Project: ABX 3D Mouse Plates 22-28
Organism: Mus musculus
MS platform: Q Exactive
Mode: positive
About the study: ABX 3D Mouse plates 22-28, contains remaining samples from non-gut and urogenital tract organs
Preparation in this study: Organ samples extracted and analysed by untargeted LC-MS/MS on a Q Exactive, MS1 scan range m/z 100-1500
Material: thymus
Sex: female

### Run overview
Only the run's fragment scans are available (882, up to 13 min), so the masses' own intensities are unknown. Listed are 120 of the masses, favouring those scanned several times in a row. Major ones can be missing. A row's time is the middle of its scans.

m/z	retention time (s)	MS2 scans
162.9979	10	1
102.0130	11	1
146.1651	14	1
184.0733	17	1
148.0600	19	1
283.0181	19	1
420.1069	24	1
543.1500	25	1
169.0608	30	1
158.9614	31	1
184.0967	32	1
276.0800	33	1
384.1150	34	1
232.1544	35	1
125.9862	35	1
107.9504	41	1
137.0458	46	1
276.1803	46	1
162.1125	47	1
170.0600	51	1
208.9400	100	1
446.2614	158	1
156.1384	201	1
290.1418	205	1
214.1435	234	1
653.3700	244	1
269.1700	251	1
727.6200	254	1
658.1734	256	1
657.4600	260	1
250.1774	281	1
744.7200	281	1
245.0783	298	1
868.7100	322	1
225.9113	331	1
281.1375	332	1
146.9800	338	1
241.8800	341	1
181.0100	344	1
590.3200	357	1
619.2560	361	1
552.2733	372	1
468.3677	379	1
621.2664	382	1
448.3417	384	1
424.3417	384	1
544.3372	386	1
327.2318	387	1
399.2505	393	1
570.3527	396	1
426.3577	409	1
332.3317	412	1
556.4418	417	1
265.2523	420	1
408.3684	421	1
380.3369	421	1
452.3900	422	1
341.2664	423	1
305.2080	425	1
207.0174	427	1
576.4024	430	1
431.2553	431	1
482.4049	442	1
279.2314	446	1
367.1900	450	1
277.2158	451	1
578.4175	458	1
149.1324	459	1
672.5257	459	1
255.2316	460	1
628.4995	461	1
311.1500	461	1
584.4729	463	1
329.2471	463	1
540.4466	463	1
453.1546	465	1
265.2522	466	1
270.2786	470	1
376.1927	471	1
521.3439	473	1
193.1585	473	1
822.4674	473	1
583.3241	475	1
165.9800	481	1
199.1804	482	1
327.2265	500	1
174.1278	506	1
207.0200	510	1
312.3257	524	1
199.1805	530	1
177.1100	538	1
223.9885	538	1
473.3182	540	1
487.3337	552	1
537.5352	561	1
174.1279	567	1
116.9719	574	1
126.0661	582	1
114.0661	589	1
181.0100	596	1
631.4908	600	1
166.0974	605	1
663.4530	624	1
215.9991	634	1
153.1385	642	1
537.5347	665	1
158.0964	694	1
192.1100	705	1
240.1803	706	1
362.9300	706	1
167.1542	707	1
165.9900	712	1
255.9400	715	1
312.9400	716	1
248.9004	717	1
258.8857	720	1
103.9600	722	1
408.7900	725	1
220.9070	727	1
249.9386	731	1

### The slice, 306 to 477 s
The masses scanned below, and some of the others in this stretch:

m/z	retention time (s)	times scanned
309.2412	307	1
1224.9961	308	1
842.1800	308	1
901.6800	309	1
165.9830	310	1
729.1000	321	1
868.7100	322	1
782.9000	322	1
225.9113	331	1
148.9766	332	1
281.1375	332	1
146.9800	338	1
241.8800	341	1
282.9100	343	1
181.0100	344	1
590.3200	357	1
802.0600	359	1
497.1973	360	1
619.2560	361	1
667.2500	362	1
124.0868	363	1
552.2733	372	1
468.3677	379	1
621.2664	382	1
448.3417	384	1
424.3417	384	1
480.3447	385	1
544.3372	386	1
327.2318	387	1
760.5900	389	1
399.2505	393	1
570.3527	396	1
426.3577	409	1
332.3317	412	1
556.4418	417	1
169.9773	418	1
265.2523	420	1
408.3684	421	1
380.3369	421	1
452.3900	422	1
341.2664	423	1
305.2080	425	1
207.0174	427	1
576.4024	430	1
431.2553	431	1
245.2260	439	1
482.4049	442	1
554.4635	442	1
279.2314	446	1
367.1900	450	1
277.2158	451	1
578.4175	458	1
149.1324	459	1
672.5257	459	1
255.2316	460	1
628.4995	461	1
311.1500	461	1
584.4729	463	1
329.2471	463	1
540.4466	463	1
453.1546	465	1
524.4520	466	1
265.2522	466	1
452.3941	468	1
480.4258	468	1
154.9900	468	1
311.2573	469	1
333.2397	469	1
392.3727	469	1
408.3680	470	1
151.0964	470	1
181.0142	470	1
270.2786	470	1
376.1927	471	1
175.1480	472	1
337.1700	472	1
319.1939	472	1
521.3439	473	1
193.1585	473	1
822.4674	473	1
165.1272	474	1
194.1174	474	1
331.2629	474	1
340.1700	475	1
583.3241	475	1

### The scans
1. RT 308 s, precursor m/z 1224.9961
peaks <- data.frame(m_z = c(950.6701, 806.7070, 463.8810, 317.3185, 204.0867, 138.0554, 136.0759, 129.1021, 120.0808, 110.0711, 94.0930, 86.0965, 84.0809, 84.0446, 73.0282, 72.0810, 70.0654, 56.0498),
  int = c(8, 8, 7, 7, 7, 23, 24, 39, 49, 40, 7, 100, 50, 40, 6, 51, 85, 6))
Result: Fragments with one fitting formula: 138.0554 C7H8NO2+, 136.0759 C8H10NO+, 129.1021 C6H13N2O+, 120.0808 C8H10N+, 110.0711 C5H8N3+, 86.0965 C5H12N+, 84.0809 C5H10N+, 84.0446 C4H6NO+, 73.0282 C3H5O2+, 72.0810 C4H10N+, 70.0654 C4H8N+, 56.0498 C3H6N+. Often a marker: 136.0759 (tyrosine immonium), 120.0808 (phenylalanine immonium), 110.0711 (histidine immonium); isomers are possible. No formula scored well. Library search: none.

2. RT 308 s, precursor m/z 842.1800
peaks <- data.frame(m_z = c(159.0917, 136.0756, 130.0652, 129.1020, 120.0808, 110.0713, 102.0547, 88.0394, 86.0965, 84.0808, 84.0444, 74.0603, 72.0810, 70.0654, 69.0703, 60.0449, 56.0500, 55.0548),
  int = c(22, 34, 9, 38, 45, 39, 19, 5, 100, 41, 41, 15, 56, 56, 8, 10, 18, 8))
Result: Fragments with one fitting formula: 159.0917 C10H11N2+, 136.0756 C8H10NO+, 130.0652 C9H8N+, 129.1020 C6H13N2O+, 120.0808 C8H10N+, 110.0713 C5H8N3+, 102.0547 C4H8NO2+, 88.0394 C3H6NO2+, 86.0965 C5H12N+, 84.0808 C5H10N+, 84.0444 C4H6NO+, 74.0603 C3H8NO+, 72.0810 C4H10N+, 70.0654 C4H8N+, 69.0703 C5H9+, 60.0449 C2H6NO+, 56.0500 C3H6N+. Often a marker: 159.0917 (tryptophan immonium), 136.0756 (tyrosine immonium), 120.0808 (phenylalanine immonium); isomers are possible. No formula scored well. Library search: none.

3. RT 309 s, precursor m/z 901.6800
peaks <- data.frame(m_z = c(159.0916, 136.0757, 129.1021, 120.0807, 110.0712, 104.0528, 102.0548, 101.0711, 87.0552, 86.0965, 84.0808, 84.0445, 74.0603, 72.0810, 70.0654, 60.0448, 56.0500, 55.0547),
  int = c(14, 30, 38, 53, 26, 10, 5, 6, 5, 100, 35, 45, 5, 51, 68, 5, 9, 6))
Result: Fragments with one fitting formula: 159.0916 C10H11N2+, 136.0757 C8H10NO+, 129.1021 C6H13N2O+, 120.0807 C8H10N+, 110.0712 C5H8N3+, 101.0711 C4H9N2O+, 86.0965 C5H12N+, 84.0808 C5H10N+, 84.0445 C4H6NO+, 74.0603 C3H8NO+, 72.0810 C4H10N+, 70.0654 C4H8N+, 56.0500 C3H6N+, 55.0547 C4H7+. Often a marker: 136.0757 (tyrosine immonium), 120.0807 (phenylalanine immonium), 110.0712 (histidine immonium); isomers are possible. No formula scored well. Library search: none.

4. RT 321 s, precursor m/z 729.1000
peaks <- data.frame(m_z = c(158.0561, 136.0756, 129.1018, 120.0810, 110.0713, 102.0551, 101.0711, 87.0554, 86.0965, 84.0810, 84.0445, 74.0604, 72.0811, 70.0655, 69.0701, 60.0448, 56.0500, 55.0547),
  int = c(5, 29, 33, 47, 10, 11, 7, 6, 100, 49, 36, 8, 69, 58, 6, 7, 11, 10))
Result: Fragments with one fitting formula: 136.0756 C8H10NO+, 129.1018 C6H13N2O+, 120.0810 C8H10N+, 110.0713 C5H8N3+, 102.0551 C4H8NO2+, 101.0711 C4H9N2O+, 87.0554 C3H7N2O+, 86.0965 C5H12N+, 84.0810 C5H10N+, 84.0445 C4H6NO+, 74.0604 C3H8NO+, 72.0811 C4H10N+, 70.0655 C4H8N+, 69.0701 C5H9+, 60.0448 C2H6NO+, 56.0500 C3H6N+, 55.0547 C4H7+. Often a marker: 136.0756 (tyrosine immonium), 120.0810 (phenylalanine immonium), 86.0965 (leucine or isoleucine immonium); isomers are possible. No formula scored well. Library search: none.

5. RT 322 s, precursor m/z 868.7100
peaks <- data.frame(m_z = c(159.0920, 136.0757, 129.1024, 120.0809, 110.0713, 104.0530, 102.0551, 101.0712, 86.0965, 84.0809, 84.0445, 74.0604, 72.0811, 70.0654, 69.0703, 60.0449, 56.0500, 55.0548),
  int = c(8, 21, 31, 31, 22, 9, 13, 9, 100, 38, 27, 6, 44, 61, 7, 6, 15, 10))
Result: Fragments with one fitting formula: 159.0920 C10H11N2+, 136.0757 C8H10NO+, 129.1024 C6H13N2O+, 120.0809 C8H10N+, 110.0713 C5H8N3+, 102.0551 C4H8NO2+, 101.0712 C4H9N2O+, 86.0965 C5H12N+, 84.0809 C5H10N+, 84.0445 C4H6NO+, 74.0604 C3H8NO+, 72.0811 C4H10N+, 70.0654 C4H8N+, 69.0703 C5H9+, 60.0449 C2H6NO+, 56.0500 C3H6N+. Often a marker: 136.0757 (tyrosine immonium), 120.0809 (phenylalanine immonium), 110.0713 (histidine immonium); isomers are possible. No formula scored well. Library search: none.

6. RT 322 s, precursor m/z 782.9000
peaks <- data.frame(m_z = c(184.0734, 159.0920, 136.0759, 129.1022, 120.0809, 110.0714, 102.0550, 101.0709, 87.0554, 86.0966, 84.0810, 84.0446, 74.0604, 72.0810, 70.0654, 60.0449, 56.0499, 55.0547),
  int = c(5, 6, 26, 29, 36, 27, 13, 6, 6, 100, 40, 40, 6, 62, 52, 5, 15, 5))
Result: Fragments with one fitting formula: 159.0920 C10H11N2+, 136.0759 C8H10NO+, 129.1022 C6H13N2O+, 120.0809 C8H10N+, 110.0714 C5H8N3+, 102.0550 C4H8NO2+, 101.0709 C4H9N2O+, 87.0554 C3H7N2O+, 86.0966 C5H12N+, 84.0810 C5H10N+, 84.0446 C4H6NO+, 74.0604 C3H8NO+, 72.0810 C4H10N+, 70.0654 C4H8N+, 60.0449 C2H6NO+, 56.0499 C3H6N+, 55.0547 C4H7+. Often a marker: 136.0759 (tyrosine immonium), 120.0809 (phenylalanine immonium), 110.0714 (histidine immonium); isomers are possible. No formula scored well. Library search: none.

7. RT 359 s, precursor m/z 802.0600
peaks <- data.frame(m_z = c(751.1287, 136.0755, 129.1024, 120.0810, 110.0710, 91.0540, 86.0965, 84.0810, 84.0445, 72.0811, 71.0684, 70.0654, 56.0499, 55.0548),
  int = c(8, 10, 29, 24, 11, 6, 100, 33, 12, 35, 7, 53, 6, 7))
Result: Fragments with one fitting formula: 136.0755 C8H10NO+, 129.1024 C6H13N2O+, 120.0810 C8H10N+, 110.0710 C5H8N3+, 91.0540 C7H7+, 86.0965 C5H12N+, 84.0810 C5H10N+, 84.0445 C4H6NO+, 72.0811 C4H10N+, 70.0654 C4H8N+, 56.0499 C3H6N+. Often a marker: 120.0810 (phenylalanine immonium), 86.0965 (leucine or isoleucine immonium), 84.0810 (lysine or pipecolate immonium); isomers are possible. No formula scored well. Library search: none.

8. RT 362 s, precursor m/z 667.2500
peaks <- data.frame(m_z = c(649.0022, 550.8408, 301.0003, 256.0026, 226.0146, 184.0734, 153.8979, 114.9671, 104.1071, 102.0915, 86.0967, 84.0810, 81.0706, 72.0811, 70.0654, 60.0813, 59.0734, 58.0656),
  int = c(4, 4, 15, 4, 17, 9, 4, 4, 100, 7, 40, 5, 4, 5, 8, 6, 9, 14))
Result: Fragments with one fitting formula: 104.1071 C5H14NO+, 102.0915 C5H12NO+, 86.0967 C5H12N+, 72.0811 C4H10N+, 70.0654 C4H8N+, 60.0813 C3H10N+, 58.0656 C3H8N+. Often a marker: 104.1071 (choline); isomers are possible. Ranked ion formulas (unconfirmed): C35H43N2O7S2+, score 0.16. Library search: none.

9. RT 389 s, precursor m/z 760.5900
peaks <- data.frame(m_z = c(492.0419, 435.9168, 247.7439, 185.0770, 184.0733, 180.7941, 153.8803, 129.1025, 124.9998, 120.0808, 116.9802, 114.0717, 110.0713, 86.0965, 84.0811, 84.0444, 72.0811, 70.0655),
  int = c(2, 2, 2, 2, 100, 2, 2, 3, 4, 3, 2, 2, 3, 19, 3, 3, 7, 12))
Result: Fragments with one fitting formula: 86.0965 C5H12N+, 72.0811 C4H10N+, 70.0655 C4H8N+. No formula scored well. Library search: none.

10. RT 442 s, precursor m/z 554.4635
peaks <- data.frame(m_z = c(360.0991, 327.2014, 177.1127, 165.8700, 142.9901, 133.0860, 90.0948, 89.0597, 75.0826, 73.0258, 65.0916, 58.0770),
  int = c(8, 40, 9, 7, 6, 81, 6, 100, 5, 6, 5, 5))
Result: C29H64NO8+; most likely C29H60O8 as [M+NH4]+. No structure assigned.
Candidates for C29H60O8 [M+NH4]+, with the chance of each:
  0.24 CCCCCCCCCCCCCCCOCCOCCOCCOCCOCCOCCOCCO
  0.06 CCCCCCCCCCCCCC(C)OCCOCCOCCOCCOCCOCCOCCO (in silico)
  0.70 none of these
Peak formulas, by exact mass:
  327.2014 C14H31O8+

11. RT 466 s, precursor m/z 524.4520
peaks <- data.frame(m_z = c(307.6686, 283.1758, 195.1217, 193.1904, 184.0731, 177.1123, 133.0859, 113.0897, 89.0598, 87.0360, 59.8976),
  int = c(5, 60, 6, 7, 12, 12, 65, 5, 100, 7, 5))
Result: C28H62NO7+; most likely C28H58O7 as [M+NH4]+. No structure assigned.
Candidates for C28H58O7 [M+NH4]+, with the chance of each:
  0.45 CCCCCCCCCCCCCCCCOCCOCCOCCOCCOCCOCCO
  0.04 CCCCCCCCCCCCCCC(C)OCCOCCOCCOCCOCCOCCO (in silico)
  0.51 none of these
Peak formulas, by exact mass:
  283.1758 C12H27O7+

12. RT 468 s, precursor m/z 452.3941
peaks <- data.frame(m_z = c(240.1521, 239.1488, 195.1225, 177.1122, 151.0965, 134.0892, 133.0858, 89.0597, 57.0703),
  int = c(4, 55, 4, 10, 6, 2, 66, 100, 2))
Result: Likely CCCCCCCCCCCCCCOCCOCCOCCOCCOCCO or a close isomer (C24H50O6, [M+NH4]+).
Peak formulas, by exact mass:
  151.0965 C6H15O4+
  239.1488 C10H23O6+

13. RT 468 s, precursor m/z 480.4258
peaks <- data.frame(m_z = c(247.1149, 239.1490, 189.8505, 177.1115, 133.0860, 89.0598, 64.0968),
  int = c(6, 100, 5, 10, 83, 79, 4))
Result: [M+NH4]+ of C26H54O6; a weak lead is 2-[2-[2-[2-(2-hexadecoxyethoxy)ethoxy]ethoxy]ethoxy]ethanol, CCCCCCCCCCCCCCCCOCCOCCOCCOCCOCCO or something close to it. Class: Organooxygen compounds.
Peak formulas, by exact mass:
  239.1490 C10H23O6+

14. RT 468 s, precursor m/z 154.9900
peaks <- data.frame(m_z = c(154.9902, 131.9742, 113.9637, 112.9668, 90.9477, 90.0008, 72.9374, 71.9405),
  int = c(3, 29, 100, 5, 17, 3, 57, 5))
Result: Likely inorganic or metal-containing ion.

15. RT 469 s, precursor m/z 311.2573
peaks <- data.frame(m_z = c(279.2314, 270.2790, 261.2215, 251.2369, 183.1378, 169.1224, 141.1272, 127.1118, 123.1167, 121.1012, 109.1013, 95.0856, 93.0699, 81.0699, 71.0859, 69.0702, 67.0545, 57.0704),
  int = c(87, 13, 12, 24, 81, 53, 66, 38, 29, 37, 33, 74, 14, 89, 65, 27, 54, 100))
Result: Likely the lipid FA 18:2;O methyl ester (C19H34O3, [M+H]+).
Peak formulas, by exact mass:
  57.0704 C4H9+
  67.0545 C5H7+
  69.0702 C5H9+
  71.0859 C5H11+
  81.0699 C6H9+
  93.0699 C7H9+
  95.0856 C7H11+
  109.1013 C8H13+
  121.1012 C9H13+
  123.1167 C9H15+
  127.1118 C8H15O+
  141.1272 C9H17O+
  169.1224 C10H17O2+
  183.1378 C11H19O2+
  251.2369 C17H31O+ loss of C2H4O2
  261.2215 C18H29O+
  279.2314 C18H31O2+ loss of CH4O

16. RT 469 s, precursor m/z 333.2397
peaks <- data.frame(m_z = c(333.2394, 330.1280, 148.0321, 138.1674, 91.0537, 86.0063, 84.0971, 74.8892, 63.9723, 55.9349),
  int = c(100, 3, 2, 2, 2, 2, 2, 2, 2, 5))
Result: Elutes with scan 15, and together they fit one molecule, C19H34O3, as [M+H]+ there and [M+Na]+ here. The ion is then C19H34NaO3+.

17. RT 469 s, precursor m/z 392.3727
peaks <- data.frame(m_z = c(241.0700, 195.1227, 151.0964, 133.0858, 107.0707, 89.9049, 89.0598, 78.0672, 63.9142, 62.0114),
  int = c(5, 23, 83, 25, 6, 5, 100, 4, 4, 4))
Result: Fragments with one fitting formula: 151.0964 C6H15O4+, 133.0858 C6H13O3+, 107.0707 C4H11O3+, 89.0598 C4H9O2+. Often a marker: 133.0858 (polyethylene glycol unit), 89.0598 (polyethylene glycol unit); isomers are possible. No formula scored well. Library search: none.

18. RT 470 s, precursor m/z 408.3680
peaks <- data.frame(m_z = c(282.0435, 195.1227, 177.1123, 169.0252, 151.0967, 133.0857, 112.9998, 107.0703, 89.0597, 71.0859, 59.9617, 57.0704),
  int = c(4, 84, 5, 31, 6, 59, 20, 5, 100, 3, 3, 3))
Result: Tentative composition C22H50NO5+.
Candidates for C22H46O5 [M+NH4]+, with the chance of each:
  0.28 2-[2-[2-(2-tetradecoxyethoxy)ethoxy]ethoxy]ethanol, CCCCCCCCCCCCCCOCCOCCOCCOCCO
  0.03 CCCCCCCCCCCCC(C)OCCOCCOCCOCCO (in silico)
  0.69 none of these
Peak formulas, by exact mass:
  107.0703 C4H11O3+
  151.0967 C6H15O4+
  195.1227 C8H19O5+

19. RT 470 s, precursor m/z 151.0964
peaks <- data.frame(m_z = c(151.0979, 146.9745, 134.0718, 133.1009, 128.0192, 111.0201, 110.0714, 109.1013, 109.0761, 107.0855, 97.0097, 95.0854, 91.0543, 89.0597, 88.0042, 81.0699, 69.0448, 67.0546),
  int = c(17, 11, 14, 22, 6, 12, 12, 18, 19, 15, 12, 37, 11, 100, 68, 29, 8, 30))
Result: [M+H]+ of C6H14O4, probably Triethylene glycol, OCCOCCOCCO.

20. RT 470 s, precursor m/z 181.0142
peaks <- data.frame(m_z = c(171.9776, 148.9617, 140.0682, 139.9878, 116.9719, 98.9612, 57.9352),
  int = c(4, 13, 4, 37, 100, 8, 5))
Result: Likely inorganic or metal-containing ion.

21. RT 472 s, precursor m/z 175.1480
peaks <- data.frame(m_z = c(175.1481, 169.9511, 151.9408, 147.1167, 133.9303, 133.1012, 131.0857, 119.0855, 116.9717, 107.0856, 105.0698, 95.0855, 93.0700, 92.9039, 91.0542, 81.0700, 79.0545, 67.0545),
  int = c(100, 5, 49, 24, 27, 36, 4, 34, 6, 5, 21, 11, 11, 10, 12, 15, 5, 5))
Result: Ion formula C13H19+; adduct and structure open.
Peak formulas, by exact mass:
  67.0545 C5H7+
  79.0545 C6H7+ loss of C7H12
  81.0700 C6H9+ loss of C7H10
  91.0542 C7H7+ loss of C6H12
  93.0700 C7H9+ loss of C6H10
  95.0855 C7H11+ loss of C6H8
  105.0698 C8H9+ loss of C5H10
  107.0856 C8H11+ loss of C5H8
  119.0855 C9H11+ loss of C4H8
  131.0857 C10H11+ loss of C3H8
  133.1012 C10H13+ loss of C3H6
  147.1167 C11H15+ loss of C2H4
  175.1481 C13H19+ precursor

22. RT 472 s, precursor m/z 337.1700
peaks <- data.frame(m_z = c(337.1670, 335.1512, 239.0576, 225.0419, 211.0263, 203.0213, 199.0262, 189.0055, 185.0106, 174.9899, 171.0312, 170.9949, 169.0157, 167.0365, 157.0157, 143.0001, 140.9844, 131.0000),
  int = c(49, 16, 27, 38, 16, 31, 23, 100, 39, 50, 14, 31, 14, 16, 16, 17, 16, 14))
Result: Reads as nickel adduct ion (NiC15H35O2S+).

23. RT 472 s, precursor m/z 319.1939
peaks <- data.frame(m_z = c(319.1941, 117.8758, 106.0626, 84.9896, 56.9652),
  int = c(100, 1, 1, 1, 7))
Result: Reads as calcium adduct ion (CaC18H31O2+). A better scan would help confirm this.

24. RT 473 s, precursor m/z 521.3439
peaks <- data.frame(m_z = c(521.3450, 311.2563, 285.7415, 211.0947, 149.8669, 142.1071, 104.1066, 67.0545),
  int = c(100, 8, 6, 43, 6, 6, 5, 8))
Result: Tentative composition C28H50NaO7+.
Peak formulas, by exact mass:
  67.0545 C5H7+
  211.0947 C9H16NaO4+
  311.2563 C17H36NaO3+
  521.3450 C28H50NaO7+ precursor

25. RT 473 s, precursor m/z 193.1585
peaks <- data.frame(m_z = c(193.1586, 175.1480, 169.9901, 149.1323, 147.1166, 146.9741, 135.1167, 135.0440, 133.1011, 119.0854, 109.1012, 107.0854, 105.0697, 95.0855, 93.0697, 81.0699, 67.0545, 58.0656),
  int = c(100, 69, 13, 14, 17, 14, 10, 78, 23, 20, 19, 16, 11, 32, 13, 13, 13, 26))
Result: C13H21O+; most likely C13H20O as [M+H]+. No structure assigned.
Peak formulas, by exact mass:
  67.0545 C5H7+
  81.0699 C6H9+
  93.0697 C7H9+
  95.0855 C7H11+ loss of C6H10O
  105.0697 C8H9+ loss of C5H12O
  107.0854 C8H11+ loss of C5H10O
  109.1012 C8H13+ loss of C5H8O
  119.0854 C9H11+ loss of C4H10O
  133.1011 C10H13+ loss of C3H8O
  135.1167 C10H15+ loss of C3H6O
  147.1166 C11H15+ loss of C2H6O
  149.1323 C11H17+ loss of C2H4O
  175.1480 C13H19+ loss of H2O
  193.1586 C13H21O+ precursor

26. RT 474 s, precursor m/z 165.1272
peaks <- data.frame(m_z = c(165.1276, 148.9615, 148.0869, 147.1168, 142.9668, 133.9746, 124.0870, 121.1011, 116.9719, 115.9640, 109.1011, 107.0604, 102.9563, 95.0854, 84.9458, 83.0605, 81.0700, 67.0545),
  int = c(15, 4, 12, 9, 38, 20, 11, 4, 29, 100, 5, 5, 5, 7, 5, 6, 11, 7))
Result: Tentative composition C11H17O+. Much of the strong signal is not assigned to this ion.

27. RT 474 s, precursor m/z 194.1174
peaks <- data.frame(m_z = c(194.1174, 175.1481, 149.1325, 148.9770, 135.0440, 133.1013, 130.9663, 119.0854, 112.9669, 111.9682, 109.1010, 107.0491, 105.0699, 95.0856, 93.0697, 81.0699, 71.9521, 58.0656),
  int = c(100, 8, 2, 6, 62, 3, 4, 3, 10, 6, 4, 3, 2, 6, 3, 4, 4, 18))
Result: C11H16NO2+; most likely C11H16NO2 as [M]+. No structure assigned.
Candidates for C11H16NO2 [M]+, with the chance of each:
  0.53 (4-carboxyphenyl)methyl-trimethylazanium, C[N+](C)(C)Cc1ccc(C(=O)O)cc1
  0.47 none of these
Peak formulas, by exact mass:
  58.0656 C3H8N+
  81.0699 C6H9+
  93.0697 C7H9+
  95.0856 C7H11+ loss of C4H5NO2
  107.0491 C7H7O+ loss of C4H9NO
  109.1010 C8H13+ loss of C3H3NO2
  119.0854 C9H11+ loss of C2H5NO2
  133.1013 C10H13+ loss of CH3NO2
  135.0440 C8H7O2+ loss of C3H9N
  194.1174 C11H16NO2+ precursor

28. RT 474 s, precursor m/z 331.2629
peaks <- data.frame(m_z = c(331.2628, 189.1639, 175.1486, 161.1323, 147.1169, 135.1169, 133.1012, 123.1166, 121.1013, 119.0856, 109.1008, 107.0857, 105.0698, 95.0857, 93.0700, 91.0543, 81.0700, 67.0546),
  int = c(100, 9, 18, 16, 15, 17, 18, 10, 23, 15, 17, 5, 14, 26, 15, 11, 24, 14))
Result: A weak lead: FA 22:4;O, C22H36O3, [M+H-H2O]+.
Peak formulas, by exact mass:
  67.0546 C5H7+
  81.0700 C6H9+
  91.0543 C7H7+
  93.0700 C7H9+
  95.0857 C7H11+
  105.0698 C8H9+
  107.0857 C8H11+
  109.1008 C8H13+
  119.0856 C9H11+
  121.1013 C9H13+
  123.1166 C9H15+
  133.1012 C10H13+
  135.1169 C10H15+
  147.1169 C11H15+
  161.1323 C12H17+
  175.1486 C13H19+
  189.1639 C14H21+
  331.2628 C22H35O2+ precursor

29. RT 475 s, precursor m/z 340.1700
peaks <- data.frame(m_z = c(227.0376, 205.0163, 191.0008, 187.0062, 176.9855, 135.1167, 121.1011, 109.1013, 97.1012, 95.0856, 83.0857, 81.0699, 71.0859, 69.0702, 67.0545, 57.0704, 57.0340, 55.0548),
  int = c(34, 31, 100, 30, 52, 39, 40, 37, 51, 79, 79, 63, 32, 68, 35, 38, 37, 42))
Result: Fragments with one fitting formula: 135.1167 C10H15+, 121.1011 C9H13+, 109.1013 C8H13+, 97.1012 C7H13+, 95.0856 C7H11+, 83.0857 C6H11+, 81.0699 C6H9+, 71.0859 C5H11+, 69.0702 C5H9+, 67.0545 C5H7+, 57.0704 C4H9+, 57.0340 C3H5O+, 55.0548 C4H7+. No formula scored well. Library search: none.

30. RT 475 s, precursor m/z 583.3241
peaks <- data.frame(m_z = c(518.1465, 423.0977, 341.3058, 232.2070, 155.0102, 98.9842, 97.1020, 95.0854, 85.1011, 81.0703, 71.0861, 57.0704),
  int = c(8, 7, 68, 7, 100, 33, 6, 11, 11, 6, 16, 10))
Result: Likely the lipid LPI 18:0 (C27H53O12P, [M+H-H2O]+).
Peak formulas, by exact mass:
  57.0704 C4H9+
  71.0861 C5H11+
  81.0703 C6H9+
  85.1011 C6H13+
  95.0854 C7H11+
  97.1020 C7H13+
  98.9842 H4O4P+
  155.0102 C3H8O5P+
  341.3058 C21H41O3+

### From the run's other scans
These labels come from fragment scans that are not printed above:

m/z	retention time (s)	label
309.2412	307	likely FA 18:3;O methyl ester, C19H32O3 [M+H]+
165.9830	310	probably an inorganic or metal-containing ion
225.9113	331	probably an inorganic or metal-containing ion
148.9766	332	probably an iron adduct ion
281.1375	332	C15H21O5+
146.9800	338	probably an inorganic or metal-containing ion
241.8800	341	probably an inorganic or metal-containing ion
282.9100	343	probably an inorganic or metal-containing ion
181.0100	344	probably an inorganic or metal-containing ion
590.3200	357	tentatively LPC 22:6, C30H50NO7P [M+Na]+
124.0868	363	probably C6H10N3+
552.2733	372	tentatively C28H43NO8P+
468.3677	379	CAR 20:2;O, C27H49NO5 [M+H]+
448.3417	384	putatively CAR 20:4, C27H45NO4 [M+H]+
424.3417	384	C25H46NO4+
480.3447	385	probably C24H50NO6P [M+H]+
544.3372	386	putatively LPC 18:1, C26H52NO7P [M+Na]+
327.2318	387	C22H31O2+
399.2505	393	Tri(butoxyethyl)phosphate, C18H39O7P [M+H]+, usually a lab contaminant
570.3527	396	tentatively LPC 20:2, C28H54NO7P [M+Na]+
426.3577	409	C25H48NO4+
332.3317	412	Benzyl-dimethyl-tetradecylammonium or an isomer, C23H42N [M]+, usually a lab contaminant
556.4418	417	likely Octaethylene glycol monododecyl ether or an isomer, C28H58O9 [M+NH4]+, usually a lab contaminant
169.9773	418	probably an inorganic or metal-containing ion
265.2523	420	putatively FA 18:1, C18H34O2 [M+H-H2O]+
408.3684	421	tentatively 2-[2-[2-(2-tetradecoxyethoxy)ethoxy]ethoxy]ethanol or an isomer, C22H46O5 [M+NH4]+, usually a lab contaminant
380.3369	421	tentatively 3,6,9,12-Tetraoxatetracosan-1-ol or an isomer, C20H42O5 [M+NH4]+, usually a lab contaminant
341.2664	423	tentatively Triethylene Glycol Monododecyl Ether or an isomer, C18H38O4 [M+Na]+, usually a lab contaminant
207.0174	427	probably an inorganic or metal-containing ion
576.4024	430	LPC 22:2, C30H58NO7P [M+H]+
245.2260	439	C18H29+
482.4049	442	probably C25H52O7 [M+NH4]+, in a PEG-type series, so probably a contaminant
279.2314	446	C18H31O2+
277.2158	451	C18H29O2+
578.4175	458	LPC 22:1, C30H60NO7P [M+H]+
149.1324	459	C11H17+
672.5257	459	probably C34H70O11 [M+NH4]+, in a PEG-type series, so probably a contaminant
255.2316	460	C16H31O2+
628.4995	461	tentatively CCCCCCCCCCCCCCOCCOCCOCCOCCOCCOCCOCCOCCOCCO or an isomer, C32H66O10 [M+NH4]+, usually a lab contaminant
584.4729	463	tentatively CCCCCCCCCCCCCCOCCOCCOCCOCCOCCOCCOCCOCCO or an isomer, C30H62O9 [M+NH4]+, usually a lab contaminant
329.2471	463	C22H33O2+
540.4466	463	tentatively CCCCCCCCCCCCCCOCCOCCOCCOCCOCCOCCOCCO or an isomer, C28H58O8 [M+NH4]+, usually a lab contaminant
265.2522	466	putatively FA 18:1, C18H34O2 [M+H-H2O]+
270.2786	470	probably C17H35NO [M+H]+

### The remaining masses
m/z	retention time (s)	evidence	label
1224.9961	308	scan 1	no label
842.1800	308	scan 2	no label
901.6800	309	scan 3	no label
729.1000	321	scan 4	no label
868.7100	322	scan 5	no label
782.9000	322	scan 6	no label
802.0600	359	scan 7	no label
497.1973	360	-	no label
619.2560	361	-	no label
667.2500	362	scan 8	no label
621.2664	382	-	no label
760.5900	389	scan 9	no label
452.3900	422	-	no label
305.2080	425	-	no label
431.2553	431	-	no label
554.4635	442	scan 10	probably C29H60O8 [M+NH4]+
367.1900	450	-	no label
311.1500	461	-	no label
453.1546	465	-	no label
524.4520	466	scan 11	probably C28H58O7 [M+NH4]+
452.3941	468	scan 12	likely CCCCCCCCCCCCCCOCCOCCOCCOCCOCCO or an isomer, C24H50O6 [M+NH4]+, usually a lab contaminant
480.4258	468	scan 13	tentatively 2-[2-[2-[2-(2-hexadecoxyethoxy)ethoxy]ethoxy]ethoxy]ethanol or an isomer, C26H54O6 [M+NH4]+, usually a lab contaminant
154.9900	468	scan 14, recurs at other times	probably an inorganic or metal-containing ion (perhaps background, or a peak's tail)
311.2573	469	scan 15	likely FA 18:2;O methyl ester, C19H34O3 [M+H]+
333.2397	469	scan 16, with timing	probably [M+Na]+ of the molecule that gives 311.2573 (likely FA 18:2;O methyl ester)
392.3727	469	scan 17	no label
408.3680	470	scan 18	tentatively C22H50NO5+, in a PEG-type series, so probably a contaminant
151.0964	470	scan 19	likely Triethylene glycol, C6H14O4 [M+H]+, usually a lab contaminant
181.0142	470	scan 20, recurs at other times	probably an inorganic or metal-containing ion (perhaps background, or a peak's tail)
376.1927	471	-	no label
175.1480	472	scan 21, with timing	probably [M+H-H2O]+ of the molecule that gives 193.1585 (C13H20O)
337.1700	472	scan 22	probably a nickel adduct ion
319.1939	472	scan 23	probably a calcium adduct ion
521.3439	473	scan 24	tentatively C28H50NaO7+
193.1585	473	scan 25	probably C13H20O [M+H]+
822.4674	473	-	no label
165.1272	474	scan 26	tentatively C11H17O+ (the spectrum may be mixed)
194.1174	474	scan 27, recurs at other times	probably C11H16NO2 [M]+ (perhaps background, or a peak's tail)
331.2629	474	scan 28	tentatively FA 22:4;O, C22H36O3 [M+H-H2O]+
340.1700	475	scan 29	no label
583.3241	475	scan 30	likely LPI 18:0, C27H53O12P [M+H-H2O]+

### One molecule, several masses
- At 469 s, 2 masses probably come from one molecule, likely FA 18:2;O methyl ester (C19H34O3): 311.2573 [M+H]+ and 333.2397 [M+Na]+.
- At 473 s, 2 masses probably come from one molecule, C13H20O: 193.1585 [M+H]+ and 175.1480 [M+H-H2O]+.